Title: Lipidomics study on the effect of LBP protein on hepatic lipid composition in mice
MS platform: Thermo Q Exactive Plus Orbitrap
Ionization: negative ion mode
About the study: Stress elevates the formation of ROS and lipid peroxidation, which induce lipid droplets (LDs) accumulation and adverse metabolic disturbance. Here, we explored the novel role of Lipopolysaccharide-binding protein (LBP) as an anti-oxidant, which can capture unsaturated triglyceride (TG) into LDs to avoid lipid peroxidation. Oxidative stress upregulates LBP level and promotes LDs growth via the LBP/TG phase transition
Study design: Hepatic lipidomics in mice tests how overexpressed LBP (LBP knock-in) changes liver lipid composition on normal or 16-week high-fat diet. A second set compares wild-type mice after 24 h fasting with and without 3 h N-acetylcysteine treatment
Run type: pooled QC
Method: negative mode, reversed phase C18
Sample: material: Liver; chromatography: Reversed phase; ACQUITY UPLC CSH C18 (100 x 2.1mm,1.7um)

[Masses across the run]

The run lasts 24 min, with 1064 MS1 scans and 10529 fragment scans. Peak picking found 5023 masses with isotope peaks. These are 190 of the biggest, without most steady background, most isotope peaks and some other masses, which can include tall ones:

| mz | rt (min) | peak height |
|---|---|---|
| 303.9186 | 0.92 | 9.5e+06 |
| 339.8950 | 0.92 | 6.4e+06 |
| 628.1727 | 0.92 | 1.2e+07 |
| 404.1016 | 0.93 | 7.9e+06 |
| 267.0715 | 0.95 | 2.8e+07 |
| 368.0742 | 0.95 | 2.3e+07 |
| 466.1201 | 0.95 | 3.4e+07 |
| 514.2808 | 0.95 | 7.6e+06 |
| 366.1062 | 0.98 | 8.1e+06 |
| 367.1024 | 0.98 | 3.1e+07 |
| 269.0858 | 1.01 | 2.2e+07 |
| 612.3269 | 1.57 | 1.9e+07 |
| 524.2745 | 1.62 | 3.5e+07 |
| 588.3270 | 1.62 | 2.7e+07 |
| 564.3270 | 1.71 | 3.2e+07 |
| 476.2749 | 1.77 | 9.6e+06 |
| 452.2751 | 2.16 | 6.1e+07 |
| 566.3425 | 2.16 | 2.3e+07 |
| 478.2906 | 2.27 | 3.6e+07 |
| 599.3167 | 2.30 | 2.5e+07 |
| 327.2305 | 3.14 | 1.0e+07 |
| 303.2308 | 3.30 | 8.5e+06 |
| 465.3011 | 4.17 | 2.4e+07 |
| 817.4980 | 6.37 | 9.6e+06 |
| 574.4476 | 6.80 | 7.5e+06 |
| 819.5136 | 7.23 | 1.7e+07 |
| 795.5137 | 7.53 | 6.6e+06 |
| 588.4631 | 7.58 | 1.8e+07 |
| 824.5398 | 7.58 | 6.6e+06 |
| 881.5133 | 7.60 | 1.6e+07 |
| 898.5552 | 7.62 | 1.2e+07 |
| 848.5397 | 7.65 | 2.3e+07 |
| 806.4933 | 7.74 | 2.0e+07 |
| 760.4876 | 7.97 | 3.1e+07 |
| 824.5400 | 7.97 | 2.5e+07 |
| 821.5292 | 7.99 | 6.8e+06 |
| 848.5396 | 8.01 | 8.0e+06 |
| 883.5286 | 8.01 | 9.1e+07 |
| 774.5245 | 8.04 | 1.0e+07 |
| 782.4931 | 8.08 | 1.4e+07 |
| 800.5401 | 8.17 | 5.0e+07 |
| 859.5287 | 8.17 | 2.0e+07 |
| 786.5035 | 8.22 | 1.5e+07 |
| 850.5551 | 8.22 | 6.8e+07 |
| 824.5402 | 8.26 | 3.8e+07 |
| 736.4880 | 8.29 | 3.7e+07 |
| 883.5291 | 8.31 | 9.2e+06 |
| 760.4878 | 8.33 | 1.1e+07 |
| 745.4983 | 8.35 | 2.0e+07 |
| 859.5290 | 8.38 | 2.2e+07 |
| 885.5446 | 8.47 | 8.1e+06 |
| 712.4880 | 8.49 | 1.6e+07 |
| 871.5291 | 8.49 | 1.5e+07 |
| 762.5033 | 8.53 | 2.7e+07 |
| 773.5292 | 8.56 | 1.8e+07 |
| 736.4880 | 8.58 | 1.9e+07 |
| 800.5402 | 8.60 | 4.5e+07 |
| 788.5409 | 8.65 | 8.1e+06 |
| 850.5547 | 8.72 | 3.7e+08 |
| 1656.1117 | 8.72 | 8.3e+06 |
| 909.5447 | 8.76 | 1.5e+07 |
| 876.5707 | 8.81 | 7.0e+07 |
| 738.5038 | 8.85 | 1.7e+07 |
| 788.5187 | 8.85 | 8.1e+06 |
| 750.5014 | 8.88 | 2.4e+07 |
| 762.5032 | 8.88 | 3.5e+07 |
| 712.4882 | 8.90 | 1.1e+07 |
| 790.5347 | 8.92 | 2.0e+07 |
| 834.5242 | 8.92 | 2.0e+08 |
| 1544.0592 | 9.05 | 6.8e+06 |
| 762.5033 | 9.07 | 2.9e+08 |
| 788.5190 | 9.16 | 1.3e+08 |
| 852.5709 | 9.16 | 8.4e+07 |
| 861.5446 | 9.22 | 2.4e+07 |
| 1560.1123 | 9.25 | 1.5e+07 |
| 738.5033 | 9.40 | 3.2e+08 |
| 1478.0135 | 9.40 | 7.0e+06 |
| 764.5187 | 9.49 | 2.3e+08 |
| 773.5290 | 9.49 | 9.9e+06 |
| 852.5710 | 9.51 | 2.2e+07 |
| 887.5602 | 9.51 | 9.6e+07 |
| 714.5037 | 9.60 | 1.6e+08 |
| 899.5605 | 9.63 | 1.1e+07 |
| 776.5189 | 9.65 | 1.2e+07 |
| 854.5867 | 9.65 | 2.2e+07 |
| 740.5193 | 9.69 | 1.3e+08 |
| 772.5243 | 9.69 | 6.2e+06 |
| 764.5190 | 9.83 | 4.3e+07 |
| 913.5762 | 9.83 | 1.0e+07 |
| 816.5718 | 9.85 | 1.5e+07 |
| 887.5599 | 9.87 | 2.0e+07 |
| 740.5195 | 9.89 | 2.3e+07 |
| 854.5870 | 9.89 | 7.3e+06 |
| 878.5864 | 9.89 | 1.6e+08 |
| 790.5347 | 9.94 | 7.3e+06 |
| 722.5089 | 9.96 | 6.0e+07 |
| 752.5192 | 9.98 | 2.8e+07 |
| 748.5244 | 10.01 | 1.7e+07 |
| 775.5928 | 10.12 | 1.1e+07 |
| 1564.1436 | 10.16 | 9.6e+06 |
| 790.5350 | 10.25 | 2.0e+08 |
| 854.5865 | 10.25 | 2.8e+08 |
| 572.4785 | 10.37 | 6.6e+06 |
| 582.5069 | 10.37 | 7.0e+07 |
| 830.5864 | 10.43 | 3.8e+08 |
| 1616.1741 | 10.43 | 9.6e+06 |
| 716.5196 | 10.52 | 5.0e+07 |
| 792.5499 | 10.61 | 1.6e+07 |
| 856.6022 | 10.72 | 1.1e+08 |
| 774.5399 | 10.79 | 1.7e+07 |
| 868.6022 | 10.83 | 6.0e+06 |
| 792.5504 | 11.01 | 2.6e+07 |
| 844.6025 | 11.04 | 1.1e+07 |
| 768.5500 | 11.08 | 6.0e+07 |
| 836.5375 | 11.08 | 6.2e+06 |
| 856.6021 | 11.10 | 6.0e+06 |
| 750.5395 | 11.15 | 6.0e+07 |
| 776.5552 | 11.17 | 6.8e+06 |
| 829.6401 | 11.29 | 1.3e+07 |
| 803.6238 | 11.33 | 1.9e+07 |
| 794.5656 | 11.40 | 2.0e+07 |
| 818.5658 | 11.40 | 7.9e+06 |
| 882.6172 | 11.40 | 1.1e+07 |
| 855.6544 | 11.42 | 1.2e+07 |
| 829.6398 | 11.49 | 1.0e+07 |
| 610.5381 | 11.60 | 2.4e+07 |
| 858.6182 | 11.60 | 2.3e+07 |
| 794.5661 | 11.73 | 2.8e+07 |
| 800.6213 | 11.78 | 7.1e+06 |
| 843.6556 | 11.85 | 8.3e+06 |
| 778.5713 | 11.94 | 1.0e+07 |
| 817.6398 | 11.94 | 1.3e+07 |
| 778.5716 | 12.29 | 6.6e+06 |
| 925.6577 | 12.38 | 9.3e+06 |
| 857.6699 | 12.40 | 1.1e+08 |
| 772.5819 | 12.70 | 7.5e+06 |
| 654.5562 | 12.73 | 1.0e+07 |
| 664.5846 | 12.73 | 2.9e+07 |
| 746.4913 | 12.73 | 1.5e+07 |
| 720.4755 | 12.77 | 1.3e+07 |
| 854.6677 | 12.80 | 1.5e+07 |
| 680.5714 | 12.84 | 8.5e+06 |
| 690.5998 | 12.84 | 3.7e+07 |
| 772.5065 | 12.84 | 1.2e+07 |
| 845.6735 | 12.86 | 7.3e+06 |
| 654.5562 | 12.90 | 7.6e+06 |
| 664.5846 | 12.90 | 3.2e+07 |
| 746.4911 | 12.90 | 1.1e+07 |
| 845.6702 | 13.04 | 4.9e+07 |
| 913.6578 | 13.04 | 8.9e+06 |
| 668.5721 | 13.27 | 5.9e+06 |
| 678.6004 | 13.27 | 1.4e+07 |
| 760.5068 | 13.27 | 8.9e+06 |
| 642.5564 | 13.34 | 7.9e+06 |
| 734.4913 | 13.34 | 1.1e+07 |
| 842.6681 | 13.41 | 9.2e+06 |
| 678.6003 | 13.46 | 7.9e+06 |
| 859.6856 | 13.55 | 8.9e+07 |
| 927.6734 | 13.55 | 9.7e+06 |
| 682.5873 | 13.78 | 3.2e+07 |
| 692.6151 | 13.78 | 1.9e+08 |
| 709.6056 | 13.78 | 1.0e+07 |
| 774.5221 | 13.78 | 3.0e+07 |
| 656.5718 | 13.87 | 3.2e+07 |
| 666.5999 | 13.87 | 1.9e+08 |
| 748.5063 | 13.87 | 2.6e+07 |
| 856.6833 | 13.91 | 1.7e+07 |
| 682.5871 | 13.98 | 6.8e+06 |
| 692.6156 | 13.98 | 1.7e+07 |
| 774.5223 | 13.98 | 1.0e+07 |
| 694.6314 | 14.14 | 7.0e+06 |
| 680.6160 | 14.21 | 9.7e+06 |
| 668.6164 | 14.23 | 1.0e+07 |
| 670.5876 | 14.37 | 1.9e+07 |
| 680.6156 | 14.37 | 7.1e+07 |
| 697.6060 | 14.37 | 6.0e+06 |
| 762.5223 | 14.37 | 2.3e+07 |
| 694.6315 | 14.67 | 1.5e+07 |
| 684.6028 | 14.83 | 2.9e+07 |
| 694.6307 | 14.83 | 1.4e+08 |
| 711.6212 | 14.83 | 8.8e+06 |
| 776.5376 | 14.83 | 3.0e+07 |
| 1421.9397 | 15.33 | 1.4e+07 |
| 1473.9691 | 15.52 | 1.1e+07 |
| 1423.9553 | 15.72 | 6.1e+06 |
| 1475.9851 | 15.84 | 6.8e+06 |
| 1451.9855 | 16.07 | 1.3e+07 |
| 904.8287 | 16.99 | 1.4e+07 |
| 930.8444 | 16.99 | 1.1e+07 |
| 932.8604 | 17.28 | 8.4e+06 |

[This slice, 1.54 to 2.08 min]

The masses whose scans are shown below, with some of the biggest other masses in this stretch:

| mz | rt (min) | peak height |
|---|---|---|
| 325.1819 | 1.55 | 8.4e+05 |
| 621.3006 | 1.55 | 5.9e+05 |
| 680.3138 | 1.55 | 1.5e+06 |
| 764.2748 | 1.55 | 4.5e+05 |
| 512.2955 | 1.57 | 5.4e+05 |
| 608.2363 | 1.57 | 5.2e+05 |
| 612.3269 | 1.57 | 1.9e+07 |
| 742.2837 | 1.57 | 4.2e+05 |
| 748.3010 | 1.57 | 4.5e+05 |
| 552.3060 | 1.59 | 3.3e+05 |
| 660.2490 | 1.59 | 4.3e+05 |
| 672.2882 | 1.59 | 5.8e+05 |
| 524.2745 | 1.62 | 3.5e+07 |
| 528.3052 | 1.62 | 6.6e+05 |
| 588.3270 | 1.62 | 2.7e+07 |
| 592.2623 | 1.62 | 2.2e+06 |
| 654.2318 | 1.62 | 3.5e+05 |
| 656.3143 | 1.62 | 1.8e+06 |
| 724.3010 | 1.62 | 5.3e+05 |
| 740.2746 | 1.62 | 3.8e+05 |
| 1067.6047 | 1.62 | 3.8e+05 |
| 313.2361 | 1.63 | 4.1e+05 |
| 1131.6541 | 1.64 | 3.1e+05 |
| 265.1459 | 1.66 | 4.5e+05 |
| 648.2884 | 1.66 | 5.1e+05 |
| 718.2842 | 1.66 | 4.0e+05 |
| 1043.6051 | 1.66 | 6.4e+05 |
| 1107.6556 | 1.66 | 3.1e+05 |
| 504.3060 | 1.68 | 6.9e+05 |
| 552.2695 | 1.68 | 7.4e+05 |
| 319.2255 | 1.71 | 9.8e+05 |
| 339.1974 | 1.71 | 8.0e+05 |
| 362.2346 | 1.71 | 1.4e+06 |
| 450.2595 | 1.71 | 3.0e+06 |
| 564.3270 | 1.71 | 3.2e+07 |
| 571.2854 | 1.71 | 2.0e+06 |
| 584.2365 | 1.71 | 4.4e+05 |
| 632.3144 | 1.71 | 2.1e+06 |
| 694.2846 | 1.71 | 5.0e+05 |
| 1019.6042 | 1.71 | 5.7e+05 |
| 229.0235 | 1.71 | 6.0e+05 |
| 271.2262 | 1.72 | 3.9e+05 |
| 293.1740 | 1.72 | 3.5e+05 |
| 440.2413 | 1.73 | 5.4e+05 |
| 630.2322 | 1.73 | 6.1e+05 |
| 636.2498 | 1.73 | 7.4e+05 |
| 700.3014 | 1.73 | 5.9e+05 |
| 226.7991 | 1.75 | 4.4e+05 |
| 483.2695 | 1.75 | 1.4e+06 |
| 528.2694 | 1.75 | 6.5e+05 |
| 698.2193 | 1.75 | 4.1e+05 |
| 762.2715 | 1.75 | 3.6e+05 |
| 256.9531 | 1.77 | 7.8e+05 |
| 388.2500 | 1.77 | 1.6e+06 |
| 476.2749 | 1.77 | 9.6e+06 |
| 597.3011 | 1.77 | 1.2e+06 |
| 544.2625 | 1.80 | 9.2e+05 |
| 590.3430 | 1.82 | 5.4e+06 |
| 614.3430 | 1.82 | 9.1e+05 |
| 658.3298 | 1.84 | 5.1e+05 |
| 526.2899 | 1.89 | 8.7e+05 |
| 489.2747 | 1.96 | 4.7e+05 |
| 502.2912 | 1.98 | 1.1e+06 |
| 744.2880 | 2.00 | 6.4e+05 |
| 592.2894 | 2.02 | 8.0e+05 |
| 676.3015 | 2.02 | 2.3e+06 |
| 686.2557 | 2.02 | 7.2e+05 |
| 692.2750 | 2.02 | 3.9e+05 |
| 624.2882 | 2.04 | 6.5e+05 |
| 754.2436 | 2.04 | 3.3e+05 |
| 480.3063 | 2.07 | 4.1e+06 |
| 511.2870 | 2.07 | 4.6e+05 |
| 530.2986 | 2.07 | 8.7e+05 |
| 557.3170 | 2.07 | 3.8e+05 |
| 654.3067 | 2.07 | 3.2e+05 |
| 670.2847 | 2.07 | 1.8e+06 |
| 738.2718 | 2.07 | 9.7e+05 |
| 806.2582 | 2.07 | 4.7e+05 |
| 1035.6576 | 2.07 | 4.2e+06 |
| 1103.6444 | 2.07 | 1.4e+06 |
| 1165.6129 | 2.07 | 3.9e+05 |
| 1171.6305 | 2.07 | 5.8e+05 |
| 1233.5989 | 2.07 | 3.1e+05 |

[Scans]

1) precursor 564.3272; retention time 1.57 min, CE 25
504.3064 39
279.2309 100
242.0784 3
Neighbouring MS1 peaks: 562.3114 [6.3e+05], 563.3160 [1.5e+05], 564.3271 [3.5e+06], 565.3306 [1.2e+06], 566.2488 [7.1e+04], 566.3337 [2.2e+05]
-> Level 3: LPC 18:2 | C26H50NO7P | [M+HCOO]-. Double-bond position and branching are not determined.
Peak formulas, by exact mass:
m/z 504.3064 C25H47NO7P- loss of C2H4O2
m/z 279.2309 C18H31O2-

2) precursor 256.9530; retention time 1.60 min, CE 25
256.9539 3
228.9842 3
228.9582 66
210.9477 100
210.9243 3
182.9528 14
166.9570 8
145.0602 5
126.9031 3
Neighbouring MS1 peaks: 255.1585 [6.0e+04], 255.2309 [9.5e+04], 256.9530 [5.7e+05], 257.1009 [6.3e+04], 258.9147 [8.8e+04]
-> Likely inorganic or metal-containing ion. Confidence 0.80.

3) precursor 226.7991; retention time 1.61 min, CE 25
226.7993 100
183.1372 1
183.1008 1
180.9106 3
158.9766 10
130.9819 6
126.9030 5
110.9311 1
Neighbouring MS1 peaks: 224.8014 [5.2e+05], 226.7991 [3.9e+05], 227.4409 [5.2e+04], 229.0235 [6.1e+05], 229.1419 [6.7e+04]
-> Likely inorganic or metal-containing ion. Confidence 0.80.

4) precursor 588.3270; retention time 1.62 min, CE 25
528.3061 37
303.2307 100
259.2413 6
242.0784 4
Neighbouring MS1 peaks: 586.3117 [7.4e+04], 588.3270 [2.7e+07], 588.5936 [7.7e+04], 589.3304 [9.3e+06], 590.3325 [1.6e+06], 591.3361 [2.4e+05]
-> LPC 20:4, C28H50NO7P, [M+HCOO]-; lysophosphatidylcholine by its class-specific fragments.
Peak formulas, by exact mass:
m/z 528.3061 C27H47NO7P- loss of C2H4O2
m/z 303.2307 C20H31O2-
m/z 259.2413 C19H31-
m/z 242.0784 C7H17NO6P-

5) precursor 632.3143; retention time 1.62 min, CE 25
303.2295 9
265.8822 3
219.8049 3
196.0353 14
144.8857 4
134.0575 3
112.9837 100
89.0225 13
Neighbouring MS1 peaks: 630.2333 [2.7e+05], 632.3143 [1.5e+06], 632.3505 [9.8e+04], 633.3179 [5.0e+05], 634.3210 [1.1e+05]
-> Comes out with scan 1, and the two masses fit one molecule, C26H50NO7P, as [M+HCOO]- there and [M+HCOO+HCOONa]- here. The ion is then C28H52NNaO11P-.

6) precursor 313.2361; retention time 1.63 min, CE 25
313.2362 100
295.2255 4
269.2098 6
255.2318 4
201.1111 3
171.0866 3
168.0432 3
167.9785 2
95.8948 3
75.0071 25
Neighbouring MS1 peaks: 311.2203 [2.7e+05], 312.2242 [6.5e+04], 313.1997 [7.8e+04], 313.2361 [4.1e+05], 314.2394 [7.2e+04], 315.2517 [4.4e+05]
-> C18H33O4-; most likely C18H34O4 as [M-H]-. No structure assigned.

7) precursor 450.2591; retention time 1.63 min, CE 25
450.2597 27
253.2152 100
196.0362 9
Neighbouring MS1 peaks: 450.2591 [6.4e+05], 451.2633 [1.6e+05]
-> Tentatively the lipid LPE 16:1 (C21H42NO7P, [M-H]-). Confidence 0.64.
Peak formulas, by exact mass:
m/z 450.2597 C21H41NO7P- precursor
m/z 253.2152 C16H29O2-
m/z 196.0362 C5H11NO5P-

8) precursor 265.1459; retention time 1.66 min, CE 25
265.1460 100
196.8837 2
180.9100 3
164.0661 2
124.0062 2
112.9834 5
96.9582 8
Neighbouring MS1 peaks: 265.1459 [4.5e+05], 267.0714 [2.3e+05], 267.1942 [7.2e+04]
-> Likely inorganic or metal-containing ion. This scan alone may not settle the call. Confidence 0.78.

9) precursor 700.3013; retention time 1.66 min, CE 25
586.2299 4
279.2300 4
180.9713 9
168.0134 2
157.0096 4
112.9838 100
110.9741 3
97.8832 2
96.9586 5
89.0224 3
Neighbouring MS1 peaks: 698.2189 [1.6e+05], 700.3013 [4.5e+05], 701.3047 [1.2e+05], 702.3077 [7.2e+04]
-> Ion formula probably C31H50F3NO11P-. This ion alone may not settle the call. Confidence 0.53.
Peak formulas, by exact mass:
m/z 180.9713 CH4F2O6P-
m/z 157.0096 C7H3F2O2-

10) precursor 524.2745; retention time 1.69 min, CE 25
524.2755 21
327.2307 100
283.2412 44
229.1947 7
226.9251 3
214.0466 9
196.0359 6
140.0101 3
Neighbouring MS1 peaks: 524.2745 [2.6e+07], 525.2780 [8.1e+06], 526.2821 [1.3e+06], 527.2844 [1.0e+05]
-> [M-H]- of LPE 22:6, C27H44NO7P (rule-based lipid annotation). Double-bond position and branching are not determined.
Peak formulas, by exact mass:
m/z 524.2755 C27H43NO7P- precursor
m/z 327.2307 C22H31O2-
m/z 283.2412 C21H31-
m/z 229.1947 C17H25-
m/z 214.0466 C5H13NO6P-
m/z 196.0359 C5H11NO5P-

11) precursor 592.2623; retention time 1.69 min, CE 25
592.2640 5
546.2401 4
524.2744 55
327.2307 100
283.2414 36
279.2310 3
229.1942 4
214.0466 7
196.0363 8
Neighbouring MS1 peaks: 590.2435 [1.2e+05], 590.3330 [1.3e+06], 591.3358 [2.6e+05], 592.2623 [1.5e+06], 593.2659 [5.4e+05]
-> Elutes with scan 10, and together they fit one molecule, C27H44NO7P, as [M-H]- there and [M-H+HCOONa]- here. Tentatively the lipid LPE 22:6 (C27H44NO7P, [M-H+HCOONa]-). This ion alone may not settle the call. Confidence 0.69.
Peak formulas, by exact mass:
m/z 592.2640 C28H44NNaO9P- precursor
m/z 524.2744 C27H43NO7P- loss of CHNaO2
m/z 327.2307 C22H31O2-
m/z 283.2414 C21H31-
m/z 229.1942 C17H25-

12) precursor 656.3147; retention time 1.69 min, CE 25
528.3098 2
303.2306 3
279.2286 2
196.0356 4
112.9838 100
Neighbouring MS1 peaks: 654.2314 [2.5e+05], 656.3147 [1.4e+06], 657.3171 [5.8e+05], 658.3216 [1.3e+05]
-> Comes out with scan 4, and the two masses fit one molecule, C28H50NO7P, as [M+HCOO]- there and [M+HCOO+HCOONa]- here. So this ion is probably C30H52NNaO11P-.
Peak formulas, by exact mass:
m/z 112.9838 C2H2NaO4-

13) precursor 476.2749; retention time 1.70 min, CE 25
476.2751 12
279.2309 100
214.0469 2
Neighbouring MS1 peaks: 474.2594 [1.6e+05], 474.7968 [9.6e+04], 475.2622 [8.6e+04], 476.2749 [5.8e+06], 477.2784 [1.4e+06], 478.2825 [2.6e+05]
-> C23H43NO7P-; most likely C23H44NO7P as [M-H]-. No structure assigned. Confidence 1.00. Class: Glycerophospholipids.
Peak formulas, by exact mass:
m/z 476.2751 C23H43NO7P- precursor
m/z 279.2309 C18H31O2-

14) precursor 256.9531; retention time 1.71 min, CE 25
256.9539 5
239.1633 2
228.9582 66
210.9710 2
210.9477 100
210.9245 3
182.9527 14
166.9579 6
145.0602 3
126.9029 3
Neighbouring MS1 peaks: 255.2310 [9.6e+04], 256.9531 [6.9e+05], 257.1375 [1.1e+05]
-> Likely inorganic or metal-containing ion. Confidence 0.80.

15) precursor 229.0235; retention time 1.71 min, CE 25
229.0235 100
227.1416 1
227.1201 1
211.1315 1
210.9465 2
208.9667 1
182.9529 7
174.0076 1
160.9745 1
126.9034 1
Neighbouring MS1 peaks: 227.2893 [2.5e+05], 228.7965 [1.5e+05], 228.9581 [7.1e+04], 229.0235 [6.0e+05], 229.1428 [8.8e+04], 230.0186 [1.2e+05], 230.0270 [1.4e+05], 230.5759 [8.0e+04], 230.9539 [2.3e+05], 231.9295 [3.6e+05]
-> Likely inorganic or metal-containing ion. Confidence 0.80.

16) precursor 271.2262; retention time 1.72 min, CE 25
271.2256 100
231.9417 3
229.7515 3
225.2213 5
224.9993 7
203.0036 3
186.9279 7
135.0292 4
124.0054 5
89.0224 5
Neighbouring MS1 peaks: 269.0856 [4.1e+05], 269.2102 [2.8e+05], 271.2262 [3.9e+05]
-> Ion formula probably C16H31O3-. This scan alone may not settle the call.

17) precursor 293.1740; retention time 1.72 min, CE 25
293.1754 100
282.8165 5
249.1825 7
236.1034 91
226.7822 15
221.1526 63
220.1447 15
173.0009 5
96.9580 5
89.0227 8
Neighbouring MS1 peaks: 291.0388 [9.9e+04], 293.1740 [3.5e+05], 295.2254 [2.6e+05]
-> Formula candidates: C17H25O4-, score 0.78.

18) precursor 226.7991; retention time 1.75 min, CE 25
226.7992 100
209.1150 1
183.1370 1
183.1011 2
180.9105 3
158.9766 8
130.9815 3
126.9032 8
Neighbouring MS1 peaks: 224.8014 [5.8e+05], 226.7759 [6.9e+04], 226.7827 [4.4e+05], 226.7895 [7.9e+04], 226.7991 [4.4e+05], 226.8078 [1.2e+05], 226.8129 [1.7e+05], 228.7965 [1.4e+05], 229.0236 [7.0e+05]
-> Likely inorganic or metal-containing ion. Confidence 0.80. The spectrum may be mixed.

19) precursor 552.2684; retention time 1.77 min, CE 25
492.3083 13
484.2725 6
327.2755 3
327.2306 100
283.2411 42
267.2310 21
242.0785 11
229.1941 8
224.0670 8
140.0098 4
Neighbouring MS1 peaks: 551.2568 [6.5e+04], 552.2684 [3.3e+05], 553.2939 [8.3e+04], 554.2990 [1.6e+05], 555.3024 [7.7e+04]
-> Formula candidates: C21H48NO11P2-, score 0.16.

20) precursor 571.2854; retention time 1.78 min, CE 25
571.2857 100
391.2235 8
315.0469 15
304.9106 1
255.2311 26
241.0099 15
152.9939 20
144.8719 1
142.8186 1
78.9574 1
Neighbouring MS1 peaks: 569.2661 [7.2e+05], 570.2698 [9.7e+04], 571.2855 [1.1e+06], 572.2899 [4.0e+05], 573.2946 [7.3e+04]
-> Lipid: LPI 16:0 (C25H49O12P, [M-H]-). Branching and the place of the chain on the backbone are not determined.
Peak formulas, by exact mass:
m/z 571.2857 C25H48O12P- precursor
m/z 391.2235 C19H36O6P-
m/z 315.0469 C9H16O10P-
m/z 255.2311 C16H31O2-
m/z 241.0099 C6H10O8P-
m/z 152.9939 C3H6O5P-

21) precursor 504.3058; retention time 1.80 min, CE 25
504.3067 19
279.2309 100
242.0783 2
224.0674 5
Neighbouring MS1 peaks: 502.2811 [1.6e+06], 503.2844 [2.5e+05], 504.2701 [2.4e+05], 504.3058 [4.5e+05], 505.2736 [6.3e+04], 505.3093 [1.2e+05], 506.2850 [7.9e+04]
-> This mass peaks at the same time as that of scan 1, which has this ion among its fragments, so it may be a piece broken off in the ion source. Without that clue: C25H47NO7P-; most likely C25H48NO7P as [M-H]-. No structure assigned. Confidence 0.99. Class: Glycerophospholipids.
Candidates for C25H48NO7P [M-H]-, with the chance of each:
CCCCCC=CCC=CCCCCCCCC(=O)OCC(O)COP(=O)(O)OCCN(C)C (in silico) 13%
CCCCCC=CCC=CCCCCCCCC(=O)OC(CO)COP(=O)(O)OCCN(C)C 13%
none of these 74%
Peak formulas, by exact mass:
m/z 504.3067 C25H47NO7P- precursor
m/z 279.2309 C18H31O2-
m/z 224.0674 C7H15NO5P-

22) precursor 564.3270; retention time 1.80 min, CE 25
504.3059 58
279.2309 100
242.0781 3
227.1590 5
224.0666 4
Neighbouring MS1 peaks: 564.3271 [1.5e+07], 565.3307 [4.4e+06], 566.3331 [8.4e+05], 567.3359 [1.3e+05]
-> Lipid: LPC 18:2 (C26H50NO7P, [M+HCOO]-). Double-bond position and branching are not determined.
Peak formulas, by exact mass:
m/z 504.3059 C25H47NO7P- loss of C2H4O2
m/z 279.2309 C18H31O2-
m/z 224.0666 C7H15NO5P-

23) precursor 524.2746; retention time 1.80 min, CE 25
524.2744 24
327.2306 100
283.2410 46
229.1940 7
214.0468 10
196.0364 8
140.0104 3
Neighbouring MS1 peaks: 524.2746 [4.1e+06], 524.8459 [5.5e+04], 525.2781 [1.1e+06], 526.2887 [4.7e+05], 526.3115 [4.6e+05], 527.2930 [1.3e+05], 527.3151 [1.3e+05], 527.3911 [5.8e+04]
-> [M-H]- of LPE 22:6, C27H44NO7P (rule-based lipid annotation). Double-bond position and branching are not determined.
Peak formulas, by exact mass:
m/z 524.2744 C27H43NO7P- precursor
m/z 327.2306 C22H31O2-
m/z 283.2410 C21H31-
m/z 229.1940 C17H25-
m/z 214.0468 C5H13NO6P-
m/z 196.0364 C5H11NO5P-

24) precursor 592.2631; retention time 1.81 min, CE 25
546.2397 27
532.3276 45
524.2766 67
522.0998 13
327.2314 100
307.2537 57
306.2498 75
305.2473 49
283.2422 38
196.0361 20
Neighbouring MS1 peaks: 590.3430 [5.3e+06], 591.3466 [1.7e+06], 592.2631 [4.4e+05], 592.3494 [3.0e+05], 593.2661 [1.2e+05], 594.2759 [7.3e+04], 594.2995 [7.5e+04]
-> Appears at about the same time as scan 10, and together they fit one molecule, C27H44NO7P, as [M-H]- there and [M-H+HCOONa]- here. So this ion is probably C28H44NNaO9P-.

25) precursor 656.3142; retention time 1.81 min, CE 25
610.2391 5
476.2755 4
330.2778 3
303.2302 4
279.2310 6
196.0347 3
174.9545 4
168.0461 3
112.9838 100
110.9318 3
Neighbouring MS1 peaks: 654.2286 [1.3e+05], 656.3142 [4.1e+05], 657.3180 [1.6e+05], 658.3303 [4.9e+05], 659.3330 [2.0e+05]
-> Appears at about the same time as scan 4, and the two masses fit one molecule, C28H50NO7P, as [M+HCOO]- there and [M+HCOO+HCOONa]- here. So this ion is probably C30H52NNaO11P-.
Peak formulas, by exact mass:
m/z 279.2310 C18H31O2-
m/z 112.9838 C2H2NaO4-

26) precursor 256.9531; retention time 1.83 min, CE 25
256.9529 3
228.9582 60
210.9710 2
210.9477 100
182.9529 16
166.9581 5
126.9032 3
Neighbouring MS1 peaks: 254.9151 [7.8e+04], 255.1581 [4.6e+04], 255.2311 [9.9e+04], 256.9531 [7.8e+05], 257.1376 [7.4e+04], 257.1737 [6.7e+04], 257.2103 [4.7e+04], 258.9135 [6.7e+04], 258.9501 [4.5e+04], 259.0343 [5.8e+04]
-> Likely inorganic or metal-containing ion. Confidence 0.80.

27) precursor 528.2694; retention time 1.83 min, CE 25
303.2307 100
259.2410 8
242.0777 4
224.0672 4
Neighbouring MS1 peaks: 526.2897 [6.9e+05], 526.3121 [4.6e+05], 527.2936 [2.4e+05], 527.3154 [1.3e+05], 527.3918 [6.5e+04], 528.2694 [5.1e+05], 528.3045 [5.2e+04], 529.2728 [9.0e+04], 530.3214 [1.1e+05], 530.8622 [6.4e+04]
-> C26H43NO8P-; most likely C26H44NO8P as [M-H]-. No structure assigned. Confidence 0.84. Class: Glycerophospholipids.
Candidates for C26H44NO8P [M-H]-, with the chance of each:
CCCCCC=CCC=CCC=CCC=CCCCC(=O)OC(COC=O)COP(=O)(O)OCCN (in silico) 12%
CCCCCC=CCC=CCC=CCC=CCCCC(=O)OCC(COP(=O)(O)OCCN)OC=O (in silico) 6%
none of these 82%
Peak formulas, by exact mass:
m/z 303.2307 C20H31O2-
m/z 259.2410 C19H31-
m/z 242.0777 C7H17NO6P-
m/z 224.0672 C7H15NO5P-

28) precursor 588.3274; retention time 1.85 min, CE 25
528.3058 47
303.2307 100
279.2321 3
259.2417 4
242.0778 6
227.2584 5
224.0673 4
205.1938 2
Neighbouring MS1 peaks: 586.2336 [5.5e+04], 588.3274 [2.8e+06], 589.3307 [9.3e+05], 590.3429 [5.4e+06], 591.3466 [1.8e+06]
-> lysophosphatidylcholine; LPC 20:4; C28H50NO7P; [M+HCOO]-.
Peak formulas, by exact mass:
m/z 528.3058 C27H47NO7P- loss of C2H4O2
m/z 303.2307 C20H31O2-
m/z 259.2417 C19H31-
m/z 242.0778 C7H17NO6P-

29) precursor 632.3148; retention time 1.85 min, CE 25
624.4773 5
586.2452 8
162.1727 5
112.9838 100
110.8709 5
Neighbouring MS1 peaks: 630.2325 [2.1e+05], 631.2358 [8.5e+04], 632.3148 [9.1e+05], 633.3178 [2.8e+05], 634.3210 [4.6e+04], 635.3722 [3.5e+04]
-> This mass peaks at the same time as that of scan 1, and the two masses fit one molecule, C26H50NO7P, as [M+HCOO]- there and [M+HCOO+HCOONa]- here. So this ion is probably C28H52NNaO11P-.
Peak formulas, by exact mass:
m/z 112.9838 C2H2NaO4-

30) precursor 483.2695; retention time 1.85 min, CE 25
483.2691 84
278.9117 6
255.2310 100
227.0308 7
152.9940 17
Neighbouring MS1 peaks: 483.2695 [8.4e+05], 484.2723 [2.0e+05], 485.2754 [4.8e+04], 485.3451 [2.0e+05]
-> Lipid: LPG 16:0 (C22H45O9P, [M-H]-). The spectrum gives chain length, not branching or attachment site.
Peak formulas, by exact mass:
m/z 483.2691 C22H44O9P- precursor
m/z 255.2310 C16H31O2-
m/z 227.0308 C6H12O7P-
m/z 152.9940 C3H6O5P-

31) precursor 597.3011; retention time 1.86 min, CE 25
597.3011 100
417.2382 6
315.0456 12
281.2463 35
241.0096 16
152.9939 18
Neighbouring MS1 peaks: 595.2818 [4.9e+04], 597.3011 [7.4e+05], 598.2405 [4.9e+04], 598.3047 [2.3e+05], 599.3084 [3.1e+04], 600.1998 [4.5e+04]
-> lysophosphatidylinositol; LPI 18:1; C27H51O12P; [M-H]-.
Peak formulas, by exact mass:
m/z 597.3011 C27H50O12P- precursor
m/z 417.2382 C21H38O6P-
m/z 315.0456 C9H16O10P-
m/z 281.2463 C18H33O2-
m/z 241.0096 C6H10O8P-
m/z 152.9939 C3H6O5P-

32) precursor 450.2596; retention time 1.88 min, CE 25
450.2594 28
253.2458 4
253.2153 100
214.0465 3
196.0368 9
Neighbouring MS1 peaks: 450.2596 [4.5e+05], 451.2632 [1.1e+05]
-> lysophosphatidylethanolamine; LPE 16:1; C21H42NO7P; [M-H]-. Double-bond position and branching are not determined.
Peak formulas, by exact mass:
m/z 450.2594 C21H41NO7P- precursor
m/z 253.2153 C16H29O2-
m/z 196.0368 C5H11NO5P-

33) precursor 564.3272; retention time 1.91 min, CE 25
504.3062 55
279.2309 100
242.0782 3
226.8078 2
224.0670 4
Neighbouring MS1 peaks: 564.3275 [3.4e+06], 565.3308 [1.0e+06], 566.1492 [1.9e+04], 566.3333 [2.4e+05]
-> [M+HCOO]- of LPC 18:2, C26H50NO7P (rule-based lipid annotation). The chain is known only by its carbons and double bonds.
Peak formulas, by exact mass:
m/z 504.3062 C25H47NO7P- loss of C2H4O2
m/z 279.2309 C18H31O2-

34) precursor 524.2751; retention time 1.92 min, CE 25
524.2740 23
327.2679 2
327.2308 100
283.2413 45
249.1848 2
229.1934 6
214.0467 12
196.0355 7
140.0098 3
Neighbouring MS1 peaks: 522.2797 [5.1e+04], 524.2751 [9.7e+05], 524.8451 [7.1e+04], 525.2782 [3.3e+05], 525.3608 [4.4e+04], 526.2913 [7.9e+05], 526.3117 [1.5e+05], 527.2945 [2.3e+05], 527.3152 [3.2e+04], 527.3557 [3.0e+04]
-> Level 3: LPE 22:6 | C27H44NO7P | [M-H]-. The chain is known only by its carbons and double bonds.
Peak formulas, by exact mass:
m/z 524.2740 C27H43NO7P- precursor
m/z 327.2308 C22H31O2-
m/z 283.2413 C21H31-
m/z 229.1934 C17H25-
m/z 214.0467 C5H13NO6P-

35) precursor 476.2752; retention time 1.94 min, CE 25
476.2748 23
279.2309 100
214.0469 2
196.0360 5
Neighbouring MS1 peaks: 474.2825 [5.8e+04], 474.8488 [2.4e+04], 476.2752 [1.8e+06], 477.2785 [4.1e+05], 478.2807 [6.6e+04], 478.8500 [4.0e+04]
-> C23H43NO7P-; most likely C23H44NO7P as [M-H]-. No structure assigned. Confidence 1.00. Class: Glycerophospholipids.
Peak formulas, by exact mass:
m/z 476.2748 C23H43NO7P- precursor
m/z 279.2309 C18H31O2-
m/z 196.0360 C5H11NO5P-

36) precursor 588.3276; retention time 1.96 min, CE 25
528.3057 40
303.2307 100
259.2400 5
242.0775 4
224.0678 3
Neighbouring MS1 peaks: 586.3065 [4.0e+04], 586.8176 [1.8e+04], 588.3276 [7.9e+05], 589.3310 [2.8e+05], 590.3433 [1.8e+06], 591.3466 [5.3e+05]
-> Fragments are those of a lysophosphatidylcholine. Mass fits LPC 20:4, C28H50NO7P, as [M+HCOO]-. The chain is known only by its carbons and double bonds.
Peak formulas, by exact mass:
m/z 528.3057 C27H47NO7P- loss of C2H4O2
m/z 303.2307 C20H31O2-
m/z 242.0775 C7H17NO6P-

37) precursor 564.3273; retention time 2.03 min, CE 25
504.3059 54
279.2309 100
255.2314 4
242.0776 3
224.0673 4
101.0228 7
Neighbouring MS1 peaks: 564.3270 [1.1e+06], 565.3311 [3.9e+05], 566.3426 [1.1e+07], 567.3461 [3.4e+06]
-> Level 3: LPC 18:2 | C26H50NO7P | [M+HCOO]-. Double-bond position and branching are not determined.
Peak formulas, by exact mass:
m/z 504.3059 C25H47NO7P- loss of C2H4O2
m/z 279.2309 C18H31O2-
m/z 255.2314 C16H31O2-
m/z 224.0673 C7H15NO5P-
m/z 101.0228 C4H5O3-

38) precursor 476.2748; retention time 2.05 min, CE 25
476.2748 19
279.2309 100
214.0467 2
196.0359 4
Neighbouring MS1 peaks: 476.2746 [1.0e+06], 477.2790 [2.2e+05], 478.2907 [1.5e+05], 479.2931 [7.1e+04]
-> C23H43NO7P-; most likely C23H44NO7P as [M-H]-. No structure assigned. Confidence 1.00. Class: Glycerophospholipids.
Peak formulas, by exact mass:
m/z 476.2748 C23H43NO7P- precursor
m/z 279.2309 C18H31O2-
m/z 196.0359 C5H11NO5P-

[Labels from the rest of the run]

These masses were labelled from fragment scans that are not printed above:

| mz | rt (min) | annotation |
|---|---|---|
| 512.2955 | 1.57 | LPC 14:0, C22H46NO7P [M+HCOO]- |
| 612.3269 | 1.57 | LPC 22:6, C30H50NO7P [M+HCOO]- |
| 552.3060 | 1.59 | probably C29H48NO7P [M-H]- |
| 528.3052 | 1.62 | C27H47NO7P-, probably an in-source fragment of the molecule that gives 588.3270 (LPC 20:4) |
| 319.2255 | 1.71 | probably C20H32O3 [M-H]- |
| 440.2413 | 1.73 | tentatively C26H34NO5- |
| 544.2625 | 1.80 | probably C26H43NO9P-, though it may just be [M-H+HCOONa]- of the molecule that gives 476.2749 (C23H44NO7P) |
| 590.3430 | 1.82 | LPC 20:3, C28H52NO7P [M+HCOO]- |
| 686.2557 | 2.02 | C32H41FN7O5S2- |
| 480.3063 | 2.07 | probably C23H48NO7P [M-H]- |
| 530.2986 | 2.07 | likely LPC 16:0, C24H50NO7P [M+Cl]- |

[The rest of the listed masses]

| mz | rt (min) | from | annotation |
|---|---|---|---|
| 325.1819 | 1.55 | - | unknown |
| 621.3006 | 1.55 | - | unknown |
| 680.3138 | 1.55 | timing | probably [M+HCOO+HCOONa]- of the molecule that gives 612.3269 (LPC 22:6) |
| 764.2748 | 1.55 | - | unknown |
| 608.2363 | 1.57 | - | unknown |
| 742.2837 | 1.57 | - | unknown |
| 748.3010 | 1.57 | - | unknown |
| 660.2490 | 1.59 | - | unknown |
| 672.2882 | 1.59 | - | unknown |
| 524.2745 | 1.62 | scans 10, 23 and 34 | LPE 22:6, C27H44NO7P [M-H]- |
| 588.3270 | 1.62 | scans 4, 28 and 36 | LPC 20:4, C28H50NO7P [M+HCOO]- |
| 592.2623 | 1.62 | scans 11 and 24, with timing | probably [M-H+HCOONa]- of the molecule that gives 524.2745 (LPE 22:6) |
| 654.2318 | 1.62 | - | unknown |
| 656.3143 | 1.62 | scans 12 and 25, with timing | probably [M+HCOO+HCOONa]- of the molecule that gives 588.3270 (LPC 20:4) |
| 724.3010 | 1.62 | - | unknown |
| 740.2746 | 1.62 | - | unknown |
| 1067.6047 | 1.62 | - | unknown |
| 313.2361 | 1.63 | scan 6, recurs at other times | probably C18H34O4 [M-H]- (perhaps background, or a peak's tail) |
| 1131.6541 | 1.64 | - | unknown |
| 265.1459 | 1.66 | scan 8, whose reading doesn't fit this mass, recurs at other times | unknown (perhaps background, or a peak's tail) |
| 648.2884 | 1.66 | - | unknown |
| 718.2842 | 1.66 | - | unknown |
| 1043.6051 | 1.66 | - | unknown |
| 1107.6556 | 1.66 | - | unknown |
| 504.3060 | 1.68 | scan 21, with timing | C25H47NO7P-, probably an in-source fragment of the molecule that gives 564.3270 (LPC 18:2) |
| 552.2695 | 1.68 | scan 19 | unknown |
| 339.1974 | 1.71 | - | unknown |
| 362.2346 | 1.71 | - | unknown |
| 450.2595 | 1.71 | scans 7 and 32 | LPE 16:1, C21H42NO7P [M-H]- |
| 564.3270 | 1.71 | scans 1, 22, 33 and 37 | LPC 18:2, C26H50NO7P [M+HCOO]- |
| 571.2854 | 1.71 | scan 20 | LPI 16:0, C25H49O12P [M-H]- |
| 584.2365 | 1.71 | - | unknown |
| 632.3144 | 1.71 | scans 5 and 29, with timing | probably [M+HCOO+HCOONa]- of the molecule that gives 564.3270 (LPC 18:2) |
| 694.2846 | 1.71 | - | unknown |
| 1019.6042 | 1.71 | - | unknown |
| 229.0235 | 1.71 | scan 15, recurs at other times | probably an inorganic or metal-containing ion (perhaps background, or a peak's tail) |
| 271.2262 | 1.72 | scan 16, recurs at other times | tentatively C16H31O3- (perhaps background, or a peak's tail) |
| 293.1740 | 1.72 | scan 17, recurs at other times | unknown (perhaps background, or a peak's tail) |
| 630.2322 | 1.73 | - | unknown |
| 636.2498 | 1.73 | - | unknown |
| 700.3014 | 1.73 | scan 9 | tentatively C31H50F3NO11P- |
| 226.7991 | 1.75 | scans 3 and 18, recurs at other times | probably an inorganic or metal-containing ion (perhaps background, or a peak's tail) |
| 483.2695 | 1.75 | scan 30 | LPG 16:0, C22H45O9P [M-H]- |
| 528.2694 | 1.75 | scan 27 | probably C26H44NO8P [M-H]- |
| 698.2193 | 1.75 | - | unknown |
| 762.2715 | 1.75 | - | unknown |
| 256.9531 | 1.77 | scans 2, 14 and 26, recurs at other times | probably an inorganic or metal-containing ion (perhaps background, or a peak's tail) |
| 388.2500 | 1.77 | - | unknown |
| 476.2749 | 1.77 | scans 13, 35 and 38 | probably C23H44NO7P [M-H]- |
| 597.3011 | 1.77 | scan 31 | LPI 18:1, C27H51O12P [M-H]- |
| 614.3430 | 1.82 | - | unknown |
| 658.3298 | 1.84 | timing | probably [M+HCOO+HCOONa]- of the molecule that gives 590.3430 (LPC 20:3) |
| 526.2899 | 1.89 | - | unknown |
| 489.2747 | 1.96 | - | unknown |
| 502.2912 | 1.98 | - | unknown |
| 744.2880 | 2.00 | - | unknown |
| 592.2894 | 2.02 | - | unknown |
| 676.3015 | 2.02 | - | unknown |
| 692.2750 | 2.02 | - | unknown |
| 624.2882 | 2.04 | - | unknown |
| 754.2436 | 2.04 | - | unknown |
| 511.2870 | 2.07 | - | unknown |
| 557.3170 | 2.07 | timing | probably [M+NO3]- of the molecule that gives 530.2986 (likely LPC 16:0) |
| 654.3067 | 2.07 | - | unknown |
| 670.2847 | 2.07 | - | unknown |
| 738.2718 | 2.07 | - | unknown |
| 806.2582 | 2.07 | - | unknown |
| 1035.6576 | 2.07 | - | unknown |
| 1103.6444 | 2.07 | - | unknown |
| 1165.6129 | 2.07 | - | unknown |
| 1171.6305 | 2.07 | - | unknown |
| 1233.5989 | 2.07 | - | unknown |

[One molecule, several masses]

- At 1.57 min, 2 masses probably come from one molecule, LPC 22:6 (C30H50NO7P): 612.3269 [M+HCOO]- and 680.3138 [M+HCOO+HCOONa]-.
- At 1.62 min, 2 masses probably come from one molecule, LPE 22:6 (C27H44NO7P): 524.2745 [M-H]- and 592.2623 [M-H+HCOONa]-.
- At 1.62 min, 3 masses probably come from one molecule, LPC 20:4 (C28H50NO7P): 588.3270 [M+HCOO]-, 656.3143 [M+HCOO+HCOONa]- and 528.3052 fragment.
- At 1.71 min, 3 masses probably come from one molecule, LPC 18:2 (C26H50NO7P): 564.3270 [M+HCOO]-, 632.3144 [M+HCOO+HCOONa]- and 504.3060 fragment.
- At 1.82 min, 2 masses probably come from one molecule, LPC 20:3 (C28H52NO7P): 590.3430 [M+HCOO]- and 658.3298 [M+HCOO+HCOONa]-.
- At 2.07 min, 2 masses probably come from one molecule, likely LPC 16:0 (C24H50NO7P): 530.2986 [M+Cl]- and 557.3170 [M+NO3]-.